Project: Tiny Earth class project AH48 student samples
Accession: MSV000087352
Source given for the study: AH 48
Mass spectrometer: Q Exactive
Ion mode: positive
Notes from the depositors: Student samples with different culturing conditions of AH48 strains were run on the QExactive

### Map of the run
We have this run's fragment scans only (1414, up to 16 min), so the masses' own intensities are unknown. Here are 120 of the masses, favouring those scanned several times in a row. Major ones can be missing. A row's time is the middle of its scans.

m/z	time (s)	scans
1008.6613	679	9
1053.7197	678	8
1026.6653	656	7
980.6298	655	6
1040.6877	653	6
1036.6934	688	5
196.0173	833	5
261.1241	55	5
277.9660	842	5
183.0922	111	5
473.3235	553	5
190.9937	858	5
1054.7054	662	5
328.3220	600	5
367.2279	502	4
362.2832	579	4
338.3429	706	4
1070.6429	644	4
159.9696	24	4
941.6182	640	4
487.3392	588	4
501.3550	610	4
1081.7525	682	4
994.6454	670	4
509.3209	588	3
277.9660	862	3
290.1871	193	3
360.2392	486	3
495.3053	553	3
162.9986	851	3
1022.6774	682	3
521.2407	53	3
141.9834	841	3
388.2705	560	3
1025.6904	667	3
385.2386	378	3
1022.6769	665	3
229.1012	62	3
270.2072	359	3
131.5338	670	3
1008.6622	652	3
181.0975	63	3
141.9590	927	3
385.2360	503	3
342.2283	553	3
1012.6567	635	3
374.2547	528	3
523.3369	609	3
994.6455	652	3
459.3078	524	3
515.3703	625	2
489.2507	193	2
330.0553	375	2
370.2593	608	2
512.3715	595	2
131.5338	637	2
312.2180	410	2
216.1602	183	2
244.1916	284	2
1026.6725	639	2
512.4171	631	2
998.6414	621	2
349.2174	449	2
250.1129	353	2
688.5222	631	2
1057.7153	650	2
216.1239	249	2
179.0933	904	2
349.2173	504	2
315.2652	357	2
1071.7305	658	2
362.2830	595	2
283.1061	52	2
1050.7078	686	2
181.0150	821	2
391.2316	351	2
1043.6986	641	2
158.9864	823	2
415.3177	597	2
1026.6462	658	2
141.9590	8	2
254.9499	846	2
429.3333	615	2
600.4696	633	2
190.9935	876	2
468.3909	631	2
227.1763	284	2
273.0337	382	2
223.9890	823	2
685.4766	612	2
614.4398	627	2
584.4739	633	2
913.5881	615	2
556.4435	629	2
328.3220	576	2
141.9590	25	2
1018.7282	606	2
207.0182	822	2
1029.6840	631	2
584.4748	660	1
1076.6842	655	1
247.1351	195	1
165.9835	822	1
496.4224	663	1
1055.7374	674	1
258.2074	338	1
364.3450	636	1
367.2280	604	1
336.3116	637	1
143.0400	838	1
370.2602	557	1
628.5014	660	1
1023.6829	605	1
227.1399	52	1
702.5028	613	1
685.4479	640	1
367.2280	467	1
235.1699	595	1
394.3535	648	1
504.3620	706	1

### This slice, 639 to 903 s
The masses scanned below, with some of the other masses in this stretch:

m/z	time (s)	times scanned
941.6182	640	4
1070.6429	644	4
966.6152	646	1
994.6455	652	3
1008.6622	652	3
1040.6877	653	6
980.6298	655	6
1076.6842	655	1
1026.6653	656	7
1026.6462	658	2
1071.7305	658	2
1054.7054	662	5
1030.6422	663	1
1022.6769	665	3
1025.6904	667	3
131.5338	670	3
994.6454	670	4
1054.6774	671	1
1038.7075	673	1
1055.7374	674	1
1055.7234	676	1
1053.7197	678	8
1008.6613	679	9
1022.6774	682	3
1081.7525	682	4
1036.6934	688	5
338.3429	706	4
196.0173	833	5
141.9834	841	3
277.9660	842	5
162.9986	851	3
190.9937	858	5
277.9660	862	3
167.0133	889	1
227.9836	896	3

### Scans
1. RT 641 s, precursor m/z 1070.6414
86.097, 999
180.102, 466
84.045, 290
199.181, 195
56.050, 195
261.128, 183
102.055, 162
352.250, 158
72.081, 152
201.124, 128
C52H92N7O14S+; most likely C52H91N7O14S as [M+H]+. No structure assigned. Confidence 0.79.
Peaks: 56.050: C3H6N+; 72.081: C4H10N+; 84.045: C4H6NO+; 86.097: C5H12N+; 102.055: C4H8NO2+; 199.181: C11H23N2O+; 201.124: C9H17N2O3+

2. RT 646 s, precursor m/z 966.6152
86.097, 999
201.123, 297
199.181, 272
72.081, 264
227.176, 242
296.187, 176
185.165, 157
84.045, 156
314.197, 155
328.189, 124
C48H84N7O13+; most likely C48H83N7O13 as [M+H]+. No structure assigned. Confidence 0.96.
Peaks: 72.081: C4H10N+; 84.045: C4H6NO+; 86.097: C5H12N+; 185.165: C10H21N2O+; 199.181: C11H23N2O+; 201.123: C9H17N2O3+; 227.176: C12H23N2O2+; 328.189: C16H22N7O+

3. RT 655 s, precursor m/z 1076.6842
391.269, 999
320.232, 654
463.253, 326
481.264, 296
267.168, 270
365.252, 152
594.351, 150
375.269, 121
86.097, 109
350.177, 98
Tentatively CCC(C)CCCCCCCCC(O)CC(=O)NC(CCC(=O)O)C(=O)NC(CC(C)C)C(=O)NC(CC(C)C)C(=O)NC(C(=O)NC(CC(=O)O)C(=O)NC(CC(C)C)C(=O)NC(CC(C)C)C(=O)O)C(C)C or a related isomer (C53H95N7O14, [M+Na]+). This ion alone may not settle the call. Confidence 0.52.
Peaks: 86.097: C5H12N+; 320.232: C16H31N3NaO2+

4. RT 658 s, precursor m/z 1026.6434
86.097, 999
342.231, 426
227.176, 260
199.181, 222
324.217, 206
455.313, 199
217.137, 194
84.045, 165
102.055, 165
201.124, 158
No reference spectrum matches. No confident formula.

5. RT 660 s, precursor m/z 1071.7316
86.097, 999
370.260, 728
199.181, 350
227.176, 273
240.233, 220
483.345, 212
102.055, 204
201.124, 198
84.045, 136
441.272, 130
Elutes with scan 3, and together they fit one molecule, C53H95N7O14, as [M+Na]+ there and [M+NH4]+ here. Tentatively CCC(C)CCCCCCCCC(O)CC(=O)NC(CCC(=O)O)C(=O)NC(CC(C)C)C(=O)NC(CC(C)C)C(=O)NC(C(=O)NC(CC(=O)O)C(=O)NC(CC(C)C)C(=O)NC(CC(C)C)C(=O)O)C(C)C or a related isomer (C53H95N7O14, [M+NH4]+). Confidence 0.52. Likely class: Carboxylic acids and derivatives.
Possible structures for C53H95N7O14 [M+NH4]+ (probability): CCC(C)CCCCCCCCC(O)CC(=O)NC(CCC(=O)O)C(=O)NC(CC(C)C)C(=O)NC(CC(C)C)C(=O)NC(C(=O)NC(CC(=O)O)C(=O)NC(CC(C)C)C(=O)NC(CC(C)C)C(=O)O)C(C)C: 0.27; CC(C)CCCCCCCCCC(O)CC(=O)NC(CCC(=O)O)C(=O)NC(CC(C)C)C(=O)NC(CC(C)C)C(=O)NC(C(=O)NC(CC(=O)O)C(=O)NC(CC(C)C)C(=O)NC(CC(C)C)C(=O)O)C(C)C: 0.19; Gageostatin B, CCC(C)CC(C)CCCCCC(O)CC(=O)NC(CCC(=O)O)C(=O)NC(CC(C)C)C(=O)NC(CC(C)C)C(=O)NC(C(=O)NC(CC(=O)O)C(=O)NC(CC(C)C)C(=O)NC(CC(C)C)C(=O)O)C(C)C: 0.10; CCCCCCCCCCCCC(O)CC(=O)NC(CCC(=O)O)C(=O)NC(CC(C)C)C(=O)NC(CC(C)C)C(=O)NC(C(=O)NC(CC(=O)O)C(=O)NC(CC(C)C)C(=O)NC(CC(C)C)C(=O)O)C(C)C (in silico): 0.03; other: 0.41
Peaks: 84.045: C4H6NO+; 86.097: C5H12N+; 102.055: C4H8NO2+; 199.181: C11H23N2O+; 201.124: C9H17N2O3+; 227.176: C12H23N2O2+; 240.233: C15H30NO+

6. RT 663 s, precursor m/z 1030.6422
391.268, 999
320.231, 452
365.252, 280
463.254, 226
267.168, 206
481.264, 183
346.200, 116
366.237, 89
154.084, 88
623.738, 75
C51H89N7NaO13+; most likely C51H89N7O13 as [M+Na]+. No structure assigned. Confidence 0.92.
Possible structures for C51H89N7O13 [M+Na]+ (probability): Surfactin A, CC(C)CCCCCCCC1CC(=O)NC(CCC(=O)O)C(=O)NC(CC(C)C)C(=O)NC(CC(C)C)C(=O)NC(C(C)C)C(=O)NC(CC(=O)O)C(=O)NC(CC(C)C)C(=O)NC(CC(C)C)C(=O)O1: 0.19; CCC(C)C1NC(=O)C(CC(C)C)NC(=O)C(CC(=O)O)NC(=O)C(C(C)C)NC(=O)C(CC(C)C)NC(=O)C(CC(C)C)NC(=O)C(CCC(=O)O)NC(=O)CC(CCCCCCCC(C)C)OC1=O: 0.09; CCC(C)CCCCCCC1CC(=O)NC(CCC(=O)O)C(=O)NC(CC(C)C)C(=O)NC(CC(C)C)C(=O)NC(C(C)C)C(=O)NC(CC(=O)O)C(=O)NC(CC(C)C)C(=O)NC(CC(C)C)C(=O)O1: 0.09; CCC(C)CCCCCCC1CC(=O)NC(CCC(=O)O)C(=O)NC(CC(C)C)C(=O)NC(CC(C)C)C(=O)NC(C(C)C)C(=O)NC(CC(=O)O)C(=O)NC(CC(C)C)C(=O)NC(C(C)CC)C(=O)O1: 0.07; Gageostatin C, CCC(C)CC(C)CCCC=CC(=O)NC(CCC(=O)O)C(=O)NC(CC(C)C)C(=O)NC(CC(C)C)C(=O)NC(C(=O)NC(CC(=O)O)C(=O)NC(CC(C)C)C(=O)NC(CC(C)C)C(=O)O)C(C)C: 0.04; other: 0.52
Peaks: 267.168: C12H24N2NaO3+

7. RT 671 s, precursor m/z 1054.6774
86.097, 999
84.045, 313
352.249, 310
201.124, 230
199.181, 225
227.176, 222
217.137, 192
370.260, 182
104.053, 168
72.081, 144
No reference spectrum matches. No confident formula.

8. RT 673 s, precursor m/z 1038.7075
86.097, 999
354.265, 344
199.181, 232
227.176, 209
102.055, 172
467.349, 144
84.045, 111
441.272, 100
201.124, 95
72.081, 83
Tentatively CC(C)CCCCCCCCCCCC(=O)NC(CCC(=O)O)C(=O)NC(CC(C)C)C(=O)NC(CC(C)C)C(=O)NC(C(=O)NC(CC(=O)O)C(=O)NC(CC(C)C)C(=O)NC(CC(C)C)C(=O)O)C(C)C or a related isomer (C53H95N7O13, [M+H]+). Confidence 0.51. Likely class: Carboxylic acids and derivatives.
Possible structures for C53H95N7O13 [M+H]+ (probability): CC(C)CCCCCCCCCCCC(=O)NC(CCC(=O)O)C(=O)NC(CC(C)C)C(=O)NC(CC(C)C)C(=O)NC(C(=O)NC(CC(=O)O)C(=O)NC(CC(C)C)C(=O)NC(CC(C)C)C(=O)O)C(C)C: 0.24; CCCCCCCCCCCCCCC(=O)NC(CCC(=O)O)C(=O)NC(CC(C)C)C(=O)NC(CC(C)C)C(=O)NC(C(=O)NC(CC(=O)O)C(=O)NC(CC(C)C)C(=O)NC(CC(C)C)C(=O)O)C(C)C (in silico): 0.03; other: 0.73
Peaks: 72.081: C4H10N+; 84.045: C4H6NO+; 86.097: C5H12N+; 102.055: C4H8NO2+; 199.181: C11H23N2O+; 201.124: C9H17N2O3+; 227.176: C12H23N2O2+; 354.265: C20H36NO4+

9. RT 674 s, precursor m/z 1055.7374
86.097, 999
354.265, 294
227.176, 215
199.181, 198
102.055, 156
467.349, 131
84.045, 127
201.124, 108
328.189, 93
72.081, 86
Appears at about the same time as scan 8, and the two masses fit one molecule, C53H95N7O13, as [M+H]+ there and [M+NH4]+ here. That would make the ion C53H99N8O13+.
Possible structures for C53H95N7O13 [M+NH4]+ (probability): CC(C)CCCCCCCCCCCC(=O)NC(CCC(=O)O)C(=O)NC(CC(C)C)C(=O)NC(CC(C)C)C(=O)NC(C(=O)NC(CC(=O)O)C(=O)NC(CC(C)C)C(=O)NC(CC(C)C)C(=O)O)C(C)C: 0.38; other: 0.62
Peaks: 72.081: C4H10N+; 84.045: C4H6NO+; 86.097: C5H12N+; 102.055: C4H8NO2+; 199.181: C11H23N2O+; 201.124: C9H17N2O3+; 227.176: C12H23N2O2+; 328.189: C16H22N7O+; 354.265: C20H36NO4+

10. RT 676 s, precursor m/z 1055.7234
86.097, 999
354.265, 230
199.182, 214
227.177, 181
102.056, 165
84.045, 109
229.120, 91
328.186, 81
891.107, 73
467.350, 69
C53H97N8O13+; most likely C53H93N7O13 as [M+NH4]+. No structure assigned. The selected precursor is its M+2 isotope peak. Confidence 0.74.

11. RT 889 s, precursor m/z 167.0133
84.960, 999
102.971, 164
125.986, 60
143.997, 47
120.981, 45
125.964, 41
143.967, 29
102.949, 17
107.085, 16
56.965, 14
Likely inorganic or metal-containing ion. Confidence 0.80.

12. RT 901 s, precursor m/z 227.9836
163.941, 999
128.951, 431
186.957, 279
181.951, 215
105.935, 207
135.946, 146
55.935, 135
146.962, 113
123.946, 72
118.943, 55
Likely inorganic or metal-containing ion. Confidence 0.80.

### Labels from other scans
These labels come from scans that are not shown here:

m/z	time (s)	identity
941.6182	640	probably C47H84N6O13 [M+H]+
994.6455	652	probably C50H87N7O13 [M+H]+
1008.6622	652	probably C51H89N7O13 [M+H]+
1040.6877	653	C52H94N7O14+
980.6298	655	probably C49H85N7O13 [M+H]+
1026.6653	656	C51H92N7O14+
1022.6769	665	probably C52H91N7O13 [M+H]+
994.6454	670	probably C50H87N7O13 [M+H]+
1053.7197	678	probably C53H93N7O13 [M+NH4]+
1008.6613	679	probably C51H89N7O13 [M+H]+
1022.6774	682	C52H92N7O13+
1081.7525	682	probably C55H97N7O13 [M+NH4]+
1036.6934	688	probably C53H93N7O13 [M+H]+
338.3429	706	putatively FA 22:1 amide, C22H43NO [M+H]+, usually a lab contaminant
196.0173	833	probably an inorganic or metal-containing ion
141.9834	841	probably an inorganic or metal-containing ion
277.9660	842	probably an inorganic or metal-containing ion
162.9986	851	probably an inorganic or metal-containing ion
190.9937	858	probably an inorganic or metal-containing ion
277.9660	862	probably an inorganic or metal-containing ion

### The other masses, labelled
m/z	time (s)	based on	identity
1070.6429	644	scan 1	probably C52H91N7O14S [M+H]+
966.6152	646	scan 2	probably C48H83N7O13 [M+H]+
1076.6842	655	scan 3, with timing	probably [M+Na]+ of the molecule that gives 1071.7305 (C53H95N7O14)
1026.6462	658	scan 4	no label
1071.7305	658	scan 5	tentatively CCC(C)CCCCCCCCC(O)CC(=O)NC(CCC(=O)O)C(=O)NC(CC(C)C)C(=O)NC(CC(C)C)C(=O)NC(C(=O)NC(CC(=O)O)C(=O)NC(CC(C)C)C(=O)NC(CC(C)C)C(=O)O)C(C)C or an isomer, C53H95N7O14 [M+NH4]+
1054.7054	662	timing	probably [M+H]+ of the molecule that gives 1071.7305 (C53H95N7O14)
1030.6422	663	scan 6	probably C51H89N7O13 [M+Na]+
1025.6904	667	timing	probably [M+NH4]+ of the molecule that gives 1030.6422 (C51H89N7O13)
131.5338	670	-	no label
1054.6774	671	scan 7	no label
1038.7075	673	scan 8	tentatively CC(C)CCCCCCCCCCCC(=O)NC(CCC(=O)O)C(=O)NC(CC(C)C)C(=O)NC(CC(C)C)C(=O)NC(C(=O)NC(CC(=O)O)C(=O)NC(CC(C)C)C(=O)NC(CC(C)C)C(=O)O)C(C)C or an isomer, C53H95N7O13 [M+H]+
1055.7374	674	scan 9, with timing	probably [M+NH4]+ of the molecule that gives 1038.7075 (C53H95N7O13)
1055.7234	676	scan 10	perhaps an isotope peak of C53H97N8O13+
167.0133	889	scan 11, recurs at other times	probably an inorganic or metal-containing ion (perhaps background, or a peak's tail)
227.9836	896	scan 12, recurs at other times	probably an inorganic or metal-containing ion (perhaps background, or a peak's tail)

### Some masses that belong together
- At 658 s, 3 masses probably come from one molecule, tentatively CCC(C)CCCCCCCCC(O)CC(=O)NC(CCC(=O)O)C(=O)NC(CC(C)C)C(=O)NC(CC(C)C)C(=O)NC(C(=O)NC(CC(=O)O)C(=O)NC(CC(C)C)C(=O)NC(CC(C)C)C(=O)O)C(C)C or an isomer (C53H95N7O14): 1071.7305 [M+NH4]+, 1054.7054 [M+H]+ and 1076.6842 [M+Na]+.
- At 663 s, 2 masses probably come from one molecule, C51H89N7O13: 1030.6422 [M+Na]+ and 1025.6904 [M+NH4]+.
- At 673 s, 2 masses probably come from one molecule, tentatively CC(C)CCCCCCCCCCCC(=O)NC(CCC(=O)O)C(=O)NC(CC(C)C)C(=O)NC(CC(C)C)C(=O)NC(C(=O)NC(CC(=O)O)C(=O)NC(CC(C)C)C(=O)NC(CC(C)C)C(=O)O)C(C)C or an isomer (C53H95N7O13): 1038.7075 [M+H]+ and 1055.7374 [M+NH4]+.